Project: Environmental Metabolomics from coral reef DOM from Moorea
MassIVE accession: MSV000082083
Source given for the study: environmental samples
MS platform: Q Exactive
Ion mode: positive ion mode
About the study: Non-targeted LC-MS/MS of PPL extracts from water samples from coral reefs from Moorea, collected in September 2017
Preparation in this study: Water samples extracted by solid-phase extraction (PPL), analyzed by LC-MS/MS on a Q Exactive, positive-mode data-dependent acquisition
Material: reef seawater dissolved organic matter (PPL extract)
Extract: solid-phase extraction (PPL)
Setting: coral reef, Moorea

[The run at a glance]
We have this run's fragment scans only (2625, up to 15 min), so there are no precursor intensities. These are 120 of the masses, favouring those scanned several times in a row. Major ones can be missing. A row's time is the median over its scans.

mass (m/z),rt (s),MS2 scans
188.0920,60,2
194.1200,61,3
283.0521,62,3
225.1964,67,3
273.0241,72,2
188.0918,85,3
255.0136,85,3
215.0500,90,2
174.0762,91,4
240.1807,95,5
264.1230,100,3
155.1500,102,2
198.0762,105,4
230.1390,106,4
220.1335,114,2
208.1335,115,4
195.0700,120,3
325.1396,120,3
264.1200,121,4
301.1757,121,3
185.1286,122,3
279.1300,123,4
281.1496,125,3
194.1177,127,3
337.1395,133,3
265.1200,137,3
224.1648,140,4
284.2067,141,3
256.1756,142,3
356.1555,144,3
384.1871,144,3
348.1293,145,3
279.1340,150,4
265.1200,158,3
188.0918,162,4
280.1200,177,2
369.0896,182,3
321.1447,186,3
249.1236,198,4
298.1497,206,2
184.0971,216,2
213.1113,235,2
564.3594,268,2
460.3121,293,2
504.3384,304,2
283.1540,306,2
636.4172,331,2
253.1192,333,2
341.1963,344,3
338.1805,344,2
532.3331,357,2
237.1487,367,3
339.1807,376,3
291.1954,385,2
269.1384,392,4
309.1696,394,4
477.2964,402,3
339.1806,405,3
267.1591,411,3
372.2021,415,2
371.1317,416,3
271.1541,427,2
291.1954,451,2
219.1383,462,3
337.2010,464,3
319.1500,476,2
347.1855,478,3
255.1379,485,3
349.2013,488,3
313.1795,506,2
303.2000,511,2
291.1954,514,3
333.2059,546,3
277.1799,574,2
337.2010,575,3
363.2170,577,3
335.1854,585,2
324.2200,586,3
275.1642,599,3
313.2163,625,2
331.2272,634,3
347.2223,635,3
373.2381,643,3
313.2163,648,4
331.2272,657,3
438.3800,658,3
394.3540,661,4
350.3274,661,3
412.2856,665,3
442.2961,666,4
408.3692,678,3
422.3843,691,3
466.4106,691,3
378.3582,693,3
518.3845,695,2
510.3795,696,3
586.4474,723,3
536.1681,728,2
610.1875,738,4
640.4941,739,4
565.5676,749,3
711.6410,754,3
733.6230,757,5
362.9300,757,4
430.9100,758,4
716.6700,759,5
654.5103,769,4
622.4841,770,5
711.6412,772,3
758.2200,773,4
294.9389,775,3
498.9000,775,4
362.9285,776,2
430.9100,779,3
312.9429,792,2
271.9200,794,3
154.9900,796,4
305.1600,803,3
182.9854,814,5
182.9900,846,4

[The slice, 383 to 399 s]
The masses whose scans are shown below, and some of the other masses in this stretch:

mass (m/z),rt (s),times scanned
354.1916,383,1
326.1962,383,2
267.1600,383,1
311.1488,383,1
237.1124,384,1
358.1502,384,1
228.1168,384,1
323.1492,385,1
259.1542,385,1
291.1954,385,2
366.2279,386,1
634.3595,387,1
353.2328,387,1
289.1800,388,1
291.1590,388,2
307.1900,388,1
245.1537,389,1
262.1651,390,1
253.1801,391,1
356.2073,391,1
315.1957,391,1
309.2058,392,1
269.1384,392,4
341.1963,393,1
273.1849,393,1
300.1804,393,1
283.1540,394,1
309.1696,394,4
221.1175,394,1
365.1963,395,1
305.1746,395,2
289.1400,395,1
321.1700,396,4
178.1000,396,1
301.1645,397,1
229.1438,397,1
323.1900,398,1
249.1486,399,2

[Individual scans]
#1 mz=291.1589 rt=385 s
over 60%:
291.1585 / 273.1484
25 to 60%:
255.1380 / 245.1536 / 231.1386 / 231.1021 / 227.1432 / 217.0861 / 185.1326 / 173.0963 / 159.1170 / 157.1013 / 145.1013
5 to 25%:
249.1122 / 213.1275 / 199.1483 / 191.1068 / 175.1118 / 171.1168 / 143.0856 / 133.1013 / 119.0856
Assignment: Ion formula C17H23O4+; adduct and structure open. (p = 1.00).
Fragment ions: m/z 119.0856 C9H11+; m/z 133.1013 C10H13+; m/z 143.0856 C11H11+; m/z 157.1013 C12H13+; m/z 159.1170 C12H15+; m/z 171.1168 C13H15+; m/z 173.0963 C12H13O+; m/z 175.1118 C12H15O+; m/z 185.1326 C14H17+; m/z 191.1068 C12H15O2+; m/z 199.1483 C15H19+ (loss of C2H4O4); m/z 213.1275 C15H17O+ (loss of C2H6O3); m/z 217.0861 C13H13O3+ (loss of C4H10O); m/z 227.1432 C16H19O+ (loss of CH2O2 + H2O); m/z 231.1021 C14H15O3+ (loss of C3H8O); m/z 231.1386 C15H19O2+ (loss of C2H4O2); m/z 245.1536 C16H21O2+ (loss of CH2O2); m/z 249.1122 C14H17O4+ (loss of C3H6); m/z 255.1380 C17H19O2+ (loss of 2 H2O); m/z 273.1484 C17H21O3+ (loss of H2O); m/z 291.1585 precursor

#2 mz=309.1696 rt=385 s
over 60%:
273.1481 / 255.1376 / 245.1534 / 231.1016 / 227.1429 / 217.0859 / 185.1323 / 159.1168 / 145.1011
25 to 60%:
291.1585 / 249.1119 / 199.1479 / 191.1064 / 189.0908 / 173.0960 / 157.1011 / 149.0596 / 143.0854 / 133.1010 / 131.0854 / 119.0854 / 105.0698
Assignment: Ion formula C17H25O5+; adduct and structure open. (p = 1.00).
Fragment ions: m/z 105.0698 C8H9+; m/z 119.0854 C9H11+; m/z 133.1010 C10H13+; m/z 143.0854 C11H11+; m/z 149.0596 C9H9O2+; m/z 157.1011 C12H13+; m/z 159.1168 C12H15+; m/z 173.0960 C12H13O+; m/z 185.1323 C14H17+; m/z 189.0908 C12H13O2+; m/z 191.1064 C12H15O2+; m/z 199.1479 C15H19+; m/z 227.1429 C16H19O+; m/z 231.1016 C14H15O3+; m/z 245.1534 C16H21O2+ (loss of CH2O2 + H2O); m/z 249.1119 C14H17O4+ (loss of C3H8O); m/z 255.1376 C17H19O2+ (loss of 3 H2O); m/z 273.1481 C17H21O3+ (loss of 2 H2O); m/z 291.1585 C17H23O4+ (loss of H2O)

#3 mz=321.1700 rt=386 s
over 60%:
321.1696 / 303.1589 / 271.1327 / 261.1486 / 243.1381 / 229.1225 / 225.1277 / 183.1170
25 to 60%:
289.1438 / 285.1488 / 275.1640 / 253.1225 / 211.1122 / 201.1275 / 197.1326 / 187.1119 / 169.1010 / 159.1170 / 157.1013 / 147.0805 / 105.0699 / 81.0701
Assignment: Ion formula C18H25O5+; adduct and structure open. (p = 1.00).
Fragment ions: m/z 81.0701 C6H9+; m/z 105.0699 C8H9+; m/z 147.0805 C10H11O+; m/z 157.1013 C12H13+; m/z 159.1170 C12H15+; m/z 169.1010 C13H13+; m/z 183.1170 C14H15+; m/z 187.1119 C13H15O+; m/z 197.1326 C15H17+; m/z 201.1275 C14H17O+; m/z 211.1122 C15H15O+; m/z 225.1277 C16H17O+; m/z 229.1225 C15H17O2+ (loss of C3H8O3); m/z 243.1381 C16H19O2+ (loss of C2H6O3); m/z 253.1225 C17H17O2+; m/z 261.1486 C16H21O3+ (loss of C2H4O2); m/z 271.1327 C17H19O3+; m/z 275.1640 C17H23O3+ (loss of CH2O2); m/z 285.1488 C18H21O3+ (loss of 2 H2O); m/z 289.1438 C17H21O4+ (loss of CH4O); m/z 303.1589 C18H23O4+ (loss of H2O); m/z 321.1696 precursor

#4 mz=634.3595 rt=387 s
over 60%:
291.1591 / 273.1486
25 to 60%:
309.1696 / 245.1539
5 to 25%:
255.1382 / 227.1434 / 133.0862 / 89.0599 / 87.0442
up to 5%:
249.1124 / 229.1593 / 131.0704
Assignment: Tentative composition C34H52NO10+. (p = 0.87).
Fragment ions: m/z 87.0442 C4H7O2+; m/z 131.0704 C6H11O3+; m/z 227.1434 C16H19O+; m/z 229.1593 C16H21O+; m/z 245.1539 C16H21O2+; m/z 249.1124 C14H17O4+; m/z 255.1382 C17H19O2+; m/z 273.1486 C17H21O3+; m/z 291.1591 C17H23O4+; m/z 309.1696 C17H25O5+

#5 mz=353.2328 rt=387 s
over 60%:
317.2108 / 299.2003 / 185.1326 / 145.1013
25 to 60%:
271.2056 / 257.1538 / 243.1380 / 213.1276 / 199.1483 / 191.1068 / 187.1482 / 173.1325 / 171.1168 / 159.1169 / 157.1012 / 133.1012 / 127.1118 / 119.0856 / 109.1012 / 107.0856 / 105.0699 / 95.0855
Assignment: Ion C20H33O5+, likely [M+H]+ of C20H32O5; structure open. (p = 0.86).
Fragment ions: m/z 95.0855 C7H11+; m/z 105.0699 C8H9+; m/z 107.0856 C8H11+; m/z 109.1012 C8H13+; m/z 119.0856 C9H11+; m/z 127.1118 C8H15O+; m/z 133.1012 C10H13+; m/z 157.1012 C12H13+; m/z 159.1169 C12H15+; m/z 171.1168 C13H15+; m/z 173.1325 C13H17+; m/z 185.1326 C14H17+; m/z 187.1482 C14H19+; m/z 191.1068 C12H15O2+; m/z 257.1538 C17H21O2+; m/z 271.2056 C19H27O+; m/z 299.2003 C20H27O2+ (loss of 3 H2O); m/z 317.2108 C20H29O3+ (loss of 2 H2O)

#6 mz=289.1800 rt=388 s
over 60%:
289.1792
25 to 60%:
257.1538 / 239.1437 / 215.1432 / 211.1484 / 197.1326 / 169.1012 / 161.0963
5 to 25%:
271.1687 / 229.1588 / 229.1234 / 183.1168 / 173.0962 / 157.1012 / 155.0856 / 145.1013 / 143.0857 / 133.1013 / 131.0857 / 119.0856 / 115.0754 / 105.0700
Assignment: Ion formula C18H25O3+; adduct and structure open. (p = 1.00).
Fragment ions: m/z 105.0700 C8H9+; m/z 115.0754 C6H11O2+; m/z 119.0856 C9H11+; m/z 133.1013 C10H13+; m/z 143.0857 C11H11+; m/z 155.0856 C12H11+; m/z 157.1012 C12H13+; m/z 161.0963 C11H13O+; m/z 169.1012 C13H13+; m/z 173.0962 C12H13O+; m/z 183.1168 C14H15+; m/z 197.1326 C15H17+ (loss of C3H8O3); m/z 211.1484 C16H19+ (loss of C2H6O3); m/z 215.1432 C15H19O+ (loss of C3H6O2); m/z 229.1234 C15H17O2+ (loss of C3H8O); m/z 229.1588 C16H21O+ (loss of C2H4O2); m/z 239.1437 C17H19O+; m/z 257.1538 C17H21O2+ (loss of CH4O); m/z 271.1687 C18H23O2+ (loss of H2O); m/z 289.1792 precursor

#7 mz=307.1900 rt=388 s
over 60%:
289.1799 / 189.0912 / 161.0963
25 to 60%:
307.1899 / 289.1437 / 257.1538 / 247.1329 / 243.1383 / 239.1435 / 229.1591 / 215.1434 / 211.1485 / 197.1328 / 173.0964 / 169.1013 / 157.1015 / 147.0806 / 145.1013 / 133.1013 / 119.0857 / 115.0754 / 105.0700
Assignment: Ion formula C18H27O4+; adduct and structure open. Another ion of the same compound would help confirm this. (p = 0.94).
Fragment ions: m/z 105.0700 C8H9+; m/z 115.0754 C6H11O2+; m/z 119.0857 C9H11+; m/z 133.1013 C10H13+; m/z 147.0806 C10H11O+; m/z 157.1015 C12H13+; m/z 161.0963 C11H13O+; m/z 173.0964 C12H13O+; m/z 189.0912 C12H13O2+; m/z 197.1328 C15H17+; m/z 211.1485 C16H19+; m/z 215.1434 C15H19O+ (loss of C3H8O3); m/z 229.1591 C16H21O+ (loss of C2H6O3); m/z 239.1435 C17H19O+; m/z 243.1383 C16H19O2+; m/z 247.1329 C15H19O3+ (loss of C3H8O); m/z 257.1538 C17H21O2+; m/z 289.1799 C18H25O3+ (loss of H2O); m/z 307.1899 precursor

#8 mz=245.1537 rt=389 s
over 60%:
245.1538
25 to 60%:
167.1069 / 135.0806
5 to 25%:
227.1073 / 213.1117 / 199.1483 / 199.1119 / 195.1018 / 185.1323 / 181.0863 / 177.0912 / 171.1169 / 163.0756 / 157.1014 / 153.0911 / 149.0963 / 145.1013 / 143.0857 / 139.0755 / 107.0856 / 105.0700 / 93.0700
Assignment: Ion formula C16H21O2+; adduct and structure open. (p = 1.00).
Fragment ions: m/z 93.0700 C7H9+; m/z 105.0700 C8H9+; m/z 107.0856 C8H11+; m/z 135.0806 C9H11O+; m/z 139.0755 C8H11O2+; m/z 143.0857 C11H11+; m/z 149.0963 C10H13O+ (loss of C6H8O); m/z 153.0911 C9H13O2+ (loss of C7H8); m/z 157.1014 C12H13+ (loss of C4H8O2); m/z 163.0756 C10H11O2+ (loss of C6H10); m/z 167.1069 C10H15O2+ (loss of C6H6); m/z 171.1169 C13H15+ (loss of C3H6O2); m/z 177.0912 C11H13O2+ (loss of C5H8); m/z 185.1323 C14H17+ (loss of C2H4O2); m/z 199.1119 C14H15O+ (loss of C2H6O); m/z 199.1483 C15H19+ (loss of CH2O2); m/z 245.1538 precursor

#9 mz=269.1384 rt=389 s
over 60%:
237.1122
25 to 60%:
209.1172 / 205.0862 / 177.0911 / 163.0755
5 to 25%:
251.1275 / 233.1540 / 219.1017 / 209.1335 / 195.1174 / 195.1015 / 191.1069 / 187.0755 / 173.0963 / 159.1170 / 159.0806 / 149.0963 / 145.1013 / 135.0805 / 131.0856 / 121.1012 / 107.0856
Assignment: Ion C14H21O5+, likely [M+H]+ of C14H20O5; structure open. (p = 0.95).
Fragment ions: m/z 107.0856 C8H11+; m/z 121.1012 C9H13+; m/z 135.0805 C9H11O+; m/z 149.0963 C10H13O+; m/z 159.0806 C11H11O+; m/z 159.1170 C12H15+; m/z 163.0755 C10H11O2+; m/z 173.0963 C12H13O+; m/z 177.0911 C11H13O2+ (loss of C3H8O3); m/z 187.0755 C12H11O2+; m/z 191.1069 C12H15O2+ (loss of C2H6O3); m/z 195.1015 C11H15O3+ (loss of C3H6O2); m/z 205.0862 C12H13O3+; m/z 209.1172 C12H17O3+ (loss of C2H4O2); m/z 219.1017 C13H15O3+; m/z 237.1122 C13H17O4+ (loss of CH4O); m/z 251.1275 C14H19O4+ (loss of H2O)

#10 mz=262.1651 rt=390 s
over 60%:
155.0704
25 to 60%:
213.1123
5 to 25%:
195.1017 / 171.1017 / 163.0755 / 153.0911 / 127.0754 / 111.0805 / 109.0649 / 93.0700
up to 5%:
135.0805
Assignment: Ion C12H24NO5+, likely [M+NH4]+ of C12H20O5; structure open. Much of the strong signal is not assigned to this ion.

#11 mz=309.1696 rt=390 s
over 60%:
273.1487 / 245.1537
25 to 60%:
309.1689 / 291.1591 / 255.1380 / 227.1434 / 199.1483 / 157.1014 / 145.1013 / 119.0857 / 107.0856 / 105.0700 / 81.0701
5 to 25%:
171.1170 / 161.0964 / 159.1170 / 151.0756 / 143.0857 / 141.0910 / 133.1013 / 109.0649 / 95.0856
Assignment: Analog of Verrucarol (CC1=CC2OC3CC(O)C(C)(C2(CO)CC1)C31CO1); mass difference +42.0106, +C2H2O. That gives C17H24O5 ([M+H]+). The formula is firmer than the structure.
Fragment ions: m/z 81.0701 C6H9+; m/z 95.0856 C7H11+; m/z 105.0700 C8H9+; m/z 107.0856 C8H11+; m/z 109.0649 C7H9O+; m/z 119.0857 C9H11+; m/z 133.1013 C10H13+; m/z 143.0857 C11H11+; m/z 151.0756 C9H11O2+; m/z 157.1014 C12H13+; m/z 159.1170 C12H15+; m/z 161.0964 C11H13O+; m/z 171.1170 C13H15+; m/z 227.1434 C16H19O+; m/z 245.1537 C16H21O2+ (loss of CH2O2 + H2O); m/z 255.1380 C17H19O2+ (loss of 3 H2O); m/z 273.1487 C17H21O3+ (loss of 2 H2O); m/z 291.1591 C17H23O4+ (loss of H2O); m/z 309.1689 precursor

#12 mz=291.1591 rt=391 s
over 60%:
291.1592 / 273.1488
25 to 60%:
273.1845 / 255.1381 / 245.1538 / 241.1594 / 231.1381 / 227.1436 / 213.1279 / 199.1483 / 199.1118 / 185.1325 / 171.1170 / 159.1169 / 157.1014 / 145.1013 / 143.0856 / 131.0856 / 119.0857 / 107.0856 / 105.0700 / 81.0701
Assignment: Ion formula C17H23O4+; adduct and structure open. (p = 1.00).
Fragment ions: m/z 81.0701 C6H9+; m/z 105.0700 C8H9+; m/z 107.0856 C8H11+; m/z 119.0857 C9H11+; m/z 143.0856 C11H11+; m/z 157.1014 C12H13+; m/z 159.1169 C12H15+; m/z 171.1170 C13H15+; m/z 185.1325 C14H17+; m/z 199.1118 C14H15O+ (loss of C3H8O3); m/z 199.1483 C15H19+ (loss of C2H4O4); m/z 213.1279 C15H17O+ (loss of C2H6O3); m/z 227.1436 C16H19O+ (loss of CH2O2 + H2O); m/z 231.1381 C15H19O2+ (loss of C2H4O2); m/z 245.1538 C16H21O2+ (loss of CH2O2); m/z 255.1381 C17H19O2+ (loss of 2 H2O); m/z 273.1488 C17H21O3+ (loss of H2O); m/z 291.1592 precursor

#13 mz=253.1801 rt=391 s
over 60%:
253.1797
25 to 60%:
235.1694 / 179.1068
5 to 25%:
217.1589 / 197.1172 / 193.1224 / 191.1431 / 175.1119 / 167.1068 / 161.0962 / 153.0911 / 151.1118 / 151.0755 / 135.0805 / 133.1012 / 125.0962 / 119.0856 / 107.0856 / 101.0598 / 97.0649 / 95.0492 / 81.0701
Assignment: Ion C15H25O3+, likely [M+H]+ of C15H24O3; structure open. (p = 0.97).
Fragment ions: m/z 81.0701 C6H9+; m/z 95.0492 C6H7O+; m/z 97.0649 C6H9O+; m/z 101.0598 C5H9O2+; m/z 107.0856 C8H11+; m/z 119.0856 C9H11+; m/z 125.0962 C8H13O+; m/z 133.1012 C10H13+; m/z 135.0805 C9H11O+; m/z 151.0755 C9H11O2+; m/z 151.1118 C10H15O+; m/z 153.0911 C9H13O2+; m/z 167.1068 C10H15O2+ (loss of C5H10O); m/z 175.1119 C12H15O+; m/z 179.1068 C11H15O2+ (loss of C4H10O); m/z 191.1431 C13H19O+ (loss of C2H6O2); m/z 193.1224 C12H17O2+ (loss of C3H8O); m/z 197.1172 C11H17O3+ (loss of C4H8); m/z 217.1589 C15H21O+ (loss of 2 H2O); m/z 235.1694 C15H23O2+ (loss of H2O); m/z 253.1797 precursor

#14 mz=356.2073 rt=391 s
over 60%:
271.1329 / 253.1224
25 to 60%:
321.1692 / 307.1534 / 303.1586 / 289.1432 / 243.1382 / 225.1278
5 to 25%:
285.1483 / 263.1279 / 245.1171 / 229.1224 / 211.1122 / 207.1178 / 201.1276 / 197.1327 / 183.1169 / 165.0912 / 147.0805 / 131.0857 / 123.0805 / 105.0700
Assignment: Ion formula C18H30NO6+; adduct and structure open. (p = 1.00).
Fragment ions: m/z 105.0700 C8H9+; m/z 123.0805 C8H11O+; m/z 147.0805 C10H11O+; m/z 165.0912 C10H13O2+; m/z 183.1169 C14H15+; m/z 197.1327 C15H17+; m/z 207.1178 C16H15+; m/z 211.1122 C15H15O+; m/z 225.1278 C16H17O+; m/z 229.1224 C15H17O2+; m/z 243.1382 C16H19O2+; m/z 245.1171 C15H17O3+; m/z 253.1224 C17H17O2+; m/z 263.1279 C15H19O4+; m/z 271.1329 C17H19O3+; m/z 285.1483 C18H21O3+; m/z 289.1432 C17H21O4+; m/z 303.1586 C18H23O4+ (loss of 2 H2O + NH3); m/z 307.1534 C17H23O5+; m/z 321.1692 C18H25O5+ (loss of H2O + NH3)

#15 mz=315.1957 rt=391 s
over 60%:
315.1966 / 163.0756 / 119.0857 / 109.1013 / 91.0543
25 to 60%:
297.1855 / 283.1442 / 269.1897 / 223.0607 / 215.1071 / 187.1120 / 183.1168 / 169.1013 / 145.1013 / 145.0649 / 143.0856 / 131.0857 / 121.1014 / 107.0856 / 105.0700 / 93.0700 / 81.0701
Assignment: Ion formula C20H27O3+; adduct and structure open. (p = 1.00).
Fragment ions: m/z 81.0701 C6H9+; m/z 91.0543 C7H7+; m/z 93.0700 C7H9+; m/z 105.0700 C8H9+; m/z 107.0856 C8H11+; m/z 109.1013 C8H13+; m/z 119.0857 C9H11+; m/z 121.1014 C9H13+; m/z 143.0856 C11H11+; m/z 145.0649 C10H9O+; m/z 163.0756 C10H11O2+; m/z 169.1013 C13H13+; m/z 183.1168 C14H15+; m/z 187.1120 C13H15O+; m/z 215.1071 C14H15O2+; m/z 269.1897 C19H25O+ (loss of CH2O2); m/z 297.1855 C20H25O2+ (loss of H2O); m/z 315.1966 precursor

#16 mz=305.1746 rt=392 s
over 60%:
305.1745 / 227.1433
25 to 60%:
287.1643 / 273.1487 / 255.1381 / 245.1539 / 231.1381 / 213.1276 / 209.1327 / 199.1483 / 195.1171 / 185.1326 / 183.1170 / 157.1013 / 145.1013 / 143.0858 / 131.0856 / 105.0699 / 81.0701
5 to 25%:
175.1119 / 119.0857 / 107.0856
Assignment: Ion formula C18H25O4+; adduct and structure open. (p = 1.00).
Fragment ions: m/z 81.0701 C6H9+; m/z 105.0699 C8H9+; m/z 107.0856 C8H11+; m/z 119.0857 C9H11+; m/z 143.0858 C11H11+; m/z 157.1013 C12H13+; m/z 175.1119 C12H15O+; m/z 183.1170 C14H15+; m/z 185.1326 C14H17+; m/z 195.1171 C15H15+; m/z 199.1483 C15H19+; m/z 209.1327 C16H17+; m/z 213.1276 C15H17O+ (loss of C3H8O3); m/z 227.1433 C16H19O+ (loss of C2H6O3); m/z 231.1381 C15H19O2+ (loss of C3H6O2); m/z 245.1539 C16H21O2+ (loss of C2H4O2); m/z 255.1381 C17H19O2+; m/z 273.1487 C17H21O3+ (loss of CH4O); m/z 287.1643 C18H23O3+ (loss of H2O); m/z 305.1745 precursor

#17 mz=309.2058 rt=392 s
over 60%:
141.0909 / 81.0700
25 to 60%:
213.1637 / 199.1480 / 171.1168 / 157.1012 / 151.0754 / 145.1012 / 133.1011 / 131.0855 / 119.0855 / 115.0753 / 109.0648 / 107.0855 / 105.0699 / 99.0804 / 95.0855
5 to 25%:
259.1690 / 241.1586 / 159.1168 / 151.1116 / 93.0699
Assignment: Tentative composition C18H29O4+. (p = 0.88).
Fragment ions: m/z 81.0700 C6H9+; m/z 93.0699 C7H9+; m/z 95.0855 C7H11+; m/z 99.0804 C6H11O+; m/z 105.0699 C8H9+; m/z 107.0855 C8H11+; m/z 109.0648 C7H9O+; m/z 115.0753 C6H11O2+; m/z 119.0855 C9H11+; m/z 133.1011 C10H13+; m/z 141.0909 C8H13O2+; m/z 151.0754 C9H11O2+; m/z 151.1116 C10H15O+; m/z 157.1012 C12H13+; m/z 159.1168 C12H15+; m/z 199.1480 C15H19+; m/z 213.1637 C16H21+; m/z 241.1586 C17H21O+; m/z 259.1690 C17H23O2+

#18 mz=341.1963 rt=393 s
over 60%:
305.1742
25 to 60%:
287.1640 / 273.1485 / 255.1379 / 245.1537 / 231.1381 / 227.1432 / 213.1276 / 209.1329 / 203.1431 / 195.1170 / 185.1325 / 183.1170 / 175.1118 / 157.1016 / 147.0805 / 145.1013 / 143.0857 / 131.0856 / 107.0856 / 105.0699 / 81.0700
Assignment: Ion C18H29O6+, likely [M+H]+ of C18H28O6; structure open. (p = 0.84).
Fragment ions: m/z 81.0700 C6H9+; m/z 105.0699 C8H9+; m/z 107.0856 C8H11+; m/z 143.0857 C11H11+; m/z 147.0805 C10H11O+; m/z 157.1016 C12H13+; m/z 175.1118 C12H15O+; m/z 183.1170 C14H15+; m/z 185.1325 C14H17+; m/z 195.1170 C15H15+; m/z 203.1431 C14H19O+; m/z 209.1329 C16H17+; m/z 213.1276 C15H17O+; m/z 227.1432 C16H19O+; m/z 231.1381 C15H19O2+; m/z 245.1537 C16H21O2+; m/z 255.1379 C17H19O2+; m/z 273.1485 C17H21O3+; m/z 287.1640 C18H23O3+ (loss of 3 H2O); m/z 305.1742 C18H25O4+ (loss of 2 H2O)

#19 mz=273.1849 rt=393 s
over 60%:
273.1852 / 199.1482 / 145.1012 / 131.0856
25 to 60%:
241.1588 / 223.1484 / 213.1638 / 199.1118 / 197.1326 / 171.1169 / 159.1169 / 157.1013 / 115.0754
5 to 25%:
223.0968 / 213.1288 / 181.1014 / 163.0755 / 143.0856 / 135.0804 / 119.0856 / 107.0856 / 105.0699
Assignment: Ion formula C18H25O2+; adduct and structure open. (p = 0.96).
Fragment ions: m/z 105.0699 C8H9+; m/z 107.0856 C8H11+; m/z 115.0754 C6H11O2+; m/z 119.0856 C9H11+; m/z 135.0804 C9H11O+; m/z 143.0856 C11H11+; m/z 157.1013 C12H13+; m/z 159.1169 C12H15+; m/z 163.0755 C10H11O2+; m/z 171.1169 C13H15+; m/z 197.1326 C15H17+ (loss of C3H8O2); m/z 199.1118 C14H15O+ (loss of C4H10O); m/z 199.1482 C15H19+ (loss of C3H6O2); m/z 213.1638 C16H21+ (loss of C2H4O2); m/z 223.1484 C17H19+; m/z 241.1588 C17H21O+ (loss of CH4O); m/z 273.1852 precursor

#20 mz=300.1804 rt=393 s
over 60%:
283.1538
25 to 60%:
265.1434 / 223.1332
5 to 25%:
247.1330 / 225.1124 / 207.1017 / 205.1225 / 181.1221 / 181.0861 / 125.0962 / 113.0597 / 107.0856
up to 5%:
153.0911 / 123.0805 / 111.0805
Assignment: Ion C15H26NO5+, likely [M+NH4]+ of C15H22O5; structure open. (p = 0.99).
Fragment ions: m/z 107.0856 C8H11+; m/z 111.0805 C7H11O+; m/z 113.0597 C6H9O2+; m/z 123.0805 C8H11O+; m/z 125.0962 C8H13O+; m/z 153.0911 C9H13O2+; m/z 181.0861 C10H13O3+; m/z 181.1221 C11H17O2+; m/z 205.1225 C13H17O2+; m/z 207.1017 C12H15O3+; m/z 223.1332 C13H19O3+ (loss of C2H7NO2); m/z 225.1124 C12H17O4+ (loss of C3H9NO); m/z 247.1330 C15H19O3+ (loss of 2 H2O + NH3); m/z 265.1434 C15H21O4+ (loss of H2O + NH3); m/z 283.1538 C15H23O5+ (loss of NH3)

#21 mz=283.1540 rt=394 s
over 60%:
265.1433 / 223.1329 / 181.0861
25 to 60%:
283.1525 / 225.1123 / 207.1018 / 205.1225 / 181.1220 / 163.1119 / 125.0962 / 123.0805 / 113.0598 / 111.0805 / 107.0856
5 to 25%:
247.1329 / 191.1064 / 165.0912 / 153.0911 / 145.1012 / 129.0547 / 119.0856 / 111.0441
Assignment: Comes out with scan 20, and the two masses fit one molecule, C15H22O5, as [M+NH4]+ there and [M+H]+ here. So this ion is probably C15H23O5+.
Fragment ions: m/z 107.0856 C8H11+; m/z 111.0441 C6H7O2+; m/z 111.0805 C7H11O+; m/z 113.0598 C6H9O2+; m/z 119.0856 C9H11+; m/z 123.0805 C8H11O+; m/z 125.0962 C8H13O+; m/z 129.0547 C6H9O3+; m/z 153.0911 C9H13O2+; m/z 163.1119 C11H15O+; m/z 165.0912 C10H13O2+; m/z 181.0861 C10H13O3+; m/z 181.1220 C11H17O2+; m/z 191.1064 C12H15O2+ (loss of C3H8O3); m/z 205.1225 C13H17O2+ (loss of C2H6O3); m/z 207.1018 C12H15O3+ (loss of C3H8O2); m/z 223.1329 C13H19O3+ (loss of C2H4O2); m/z 225.1123 C12H17O4+ (loss of C3H6O); m/z 247.1329 C15H19O3+ (loss of 2 H2O); m/z 265.1433 C15H21O4+ (loss of H2O); m/z 283.1525 precursor

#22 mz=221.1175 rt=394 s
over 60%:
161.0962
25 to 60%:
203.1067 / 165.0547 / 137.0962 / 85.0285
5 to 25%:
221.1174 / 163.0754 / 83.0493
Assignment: Ion formula C13H17O3+; adduct and structure open. (p = 1.00).
Fragment ions: m/z 83.0493 C5H7O+; m/z 85.0285 C4H5O2+; m/z 137.0962 C9H13O+ (loss of C4H4O2); m/z 161.0962 C11H13O+ (loss of C2H4O2); m/z 163.0754 C10H11O2+ (loss of C3H6O); m/z 165.0547 C9H9O3+ (loss of C4H8); m/z 203.1067 C13H15O2+ (loss of H2O); m/z 221.1174 precursor

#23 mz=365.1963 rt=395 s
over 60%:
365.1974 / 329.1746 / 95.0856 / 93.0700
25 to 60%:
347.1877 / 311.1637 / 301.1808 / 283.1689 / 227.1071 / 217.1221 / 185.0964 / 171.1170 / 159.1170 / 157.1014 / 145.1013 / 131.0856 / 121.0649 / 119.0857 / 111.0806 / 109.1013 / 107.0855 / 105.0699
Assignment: Ion C20H29O6+, likely [M+H]+ of C20H28O6; structure open. (p = 0.78).
Fragment ions: m/z 93.0700 C7H9+; m/z 95.0856 C7H11+; m/z 105.0699 C8H9+; m/z 107.0855 C8H11+; m/z 109.1013 C8H13+; m/z 111.0806 C7H11O+; m/z 119.0857 C9H11+; m/z 121.0649 C8H9O+; m/z 157.1014 C12H13+; m/z 159.1170 C12H15+; m/z 171.1170 C13H15+; m/z 185.0964 C13H13O+; m/z 217.1221 C14H17O2+; m/z 283.1689 C19H23O2+; m/z 301.1808 C19H25O3+ (loss of CH2O2 + H2O); m/z 311.1637 C20H23O3+ (loss of 3 H2O); m/z 329.1746 C20H25O4+ (loss of 2 H2O); m/z 365.1974 precursor

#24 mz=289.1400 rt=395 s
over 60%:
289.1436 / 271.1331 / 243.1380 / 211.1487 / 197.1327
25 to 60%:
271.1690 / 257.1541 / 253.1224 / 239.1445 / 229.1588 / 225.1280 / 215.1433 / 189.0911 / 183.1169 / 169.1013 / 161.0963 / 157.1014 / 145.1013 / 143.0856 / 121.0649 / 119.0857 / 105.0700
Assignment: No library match. Formula: undetermined. Small ions: 121.0649 C8H9O+, 119.0857 C9H11+, 105.0700 C8H9+.

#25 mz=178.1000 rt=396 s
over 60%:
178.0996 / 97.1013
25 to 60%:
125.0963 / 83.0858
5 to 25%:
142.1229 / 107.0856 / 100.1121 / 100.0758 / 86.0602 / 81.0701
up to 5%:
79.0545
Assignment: Tentatively 8-chlorooctanamide, NC(=O)CCCCCCCCl (C8H16ClNO, [M+H]+). (p = 0.64). Class: Fatty Acyls.
Fragment ions: m/z 79.0545 C6H7+; m/z 81.0701 C6H9+; m/z 83.0858 C6H11+ (loss of C2H6ClNO); m/z 86.0602 C4H8NO+ (loss of C4H9Cl); m/z 97.1013 C7H13+ (loss of CH4ClNO); m/z 100.0758 C5H10NO+ (loss of C3H7Cl); m/z 100.1121 C6H14N+ (loss of C2H3ClO); m/z 142.1229 C8H16NO+ (loss of HCl); m/z 178.0996 precursor
Chance of each structure for C8H16ClNO [M+H]+: 8-chlorooctanamide, NC(=O)CCCCCCCCl, p=0.64; not listed, p=0.36

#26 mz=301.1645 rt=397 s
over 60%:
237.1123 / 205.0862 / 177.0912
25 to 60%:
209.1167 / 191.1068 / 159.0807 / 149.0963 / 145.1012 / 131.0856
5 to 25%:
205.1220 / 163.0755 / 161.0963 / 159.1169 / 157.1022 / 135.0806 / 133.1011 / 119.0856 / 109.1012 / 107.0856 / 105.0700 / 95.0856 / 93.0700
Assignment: Ion C15H25O6+, likely [M+H]+ of C15H24O6; structure open. (p = 0.94).
Fragment ions: m/z 93.0700 C7H9+; m/z 95.0856 C7H11+; m/z 105.0700 C8H9+; m/z 107.0856 C8H11+; m/z 109.1012 C8H13+; m/z 119.0856 C9H11+; m/z 133.1011 C10H13+; m/z 135.0806 C9H11O+; m/z 149.0963 C10H13O+; m/z 157.1022 C12H13+; m/z 159.0807 C11H11O+; m/z 159.1169 C12H15+; m/z 161.0963 C11H13O+; m/z 163.0755 C10H11O2+; m/z 191.1068 C12H15O2+; m/z 205.0862 C12H13O3+; m/z 205.1220 C13H17O2+; m/z 209.1167 C12H17O3+ (loss of C3H8O3); m/z 237.1123 C13H17O4+

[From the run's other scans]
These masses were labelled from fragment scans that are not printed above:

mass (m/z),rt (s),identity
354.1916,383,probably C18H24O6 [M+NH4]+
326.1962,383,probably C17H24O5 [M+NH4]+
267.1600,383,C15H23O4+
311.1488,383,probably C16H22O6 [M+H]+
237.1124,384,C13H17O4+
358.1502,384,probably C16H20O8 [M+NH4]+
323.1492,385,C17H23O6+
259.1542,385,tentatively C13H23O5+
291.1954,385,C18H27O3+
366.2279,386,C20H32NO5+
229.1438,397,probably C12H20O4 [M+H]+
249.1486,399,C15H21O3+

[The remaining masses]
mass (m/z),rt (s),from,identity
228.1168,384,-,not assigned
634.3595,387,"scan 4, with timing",probably [2M+NH4]+ of the molecule that gives 326.1962 (C17H24O5)
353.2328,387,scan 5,probably C20H32O5 [M+H]+
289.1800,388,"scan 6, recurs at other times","C18H25O3+ (perhaps background, or a peak's tail)"
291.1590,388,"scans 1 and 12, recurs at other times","C17H23O4+ (perhaps background, or a peak's tail)"
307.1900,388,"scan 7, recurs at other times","probably C18H27O4+ (perhaps background, or a peak's tail)"
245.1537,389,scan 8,C16H21O2+
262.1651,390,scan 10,probably C12H20O5 [M+NH4]+ (the spectrum may be mixed)
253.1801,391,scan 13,probably C15H24O3 [M+H]+
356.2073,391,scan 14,C18H30NO6+
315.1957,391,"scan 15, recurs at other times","C20H27O3+ (perhaps background, or a peak's tail)"
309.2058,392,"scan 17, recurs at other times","tentatively C18H29O4+ (perhaps background, or a peak's tail)"
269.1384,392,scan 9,probably C14H20O5 [M+H]+
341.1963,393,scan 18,probably C18H28O6 [M+H]+
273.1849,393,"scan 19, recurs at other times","C18H25O2+ (perhaps background, or a peak's tail)"
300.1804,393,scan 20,probably C15H22O5 [M+NH4]+
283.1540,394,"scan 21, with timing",probably [M+H]+ of the molecule that gives 300.1804 (C15H22O5)
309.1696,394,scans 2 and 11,probably C17H24O5 [M+H]+
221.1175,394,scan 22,C13H17O3+
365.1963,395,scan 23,probably C20H28O6 [M+H]+
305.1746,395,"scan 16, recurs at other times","C18H25O4+ (perhaps background, or a peak's tail)"
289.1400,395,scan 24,not assigned
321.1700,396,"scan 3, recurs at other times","C18H25O5+ (perhaps background, or a peak's tail)"
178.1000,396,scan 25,"tentatively 8-chlorooctanamide, C8H16ClNO [M+H]+"
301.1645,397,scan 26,probably C15H24O6 [M+H]+
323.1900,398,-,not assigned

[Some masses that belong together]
- At 383 s, 2 masses probably come from one molecule, C17H24O5: 326.1962 [M+NH4]+ and 634.3595 [2M+NH4]+.
- At 393 s, 2 masses probably come from one molecule, C15H22O5: 300.1804 [M+NH4]+ and 283.1540 [M+H]+.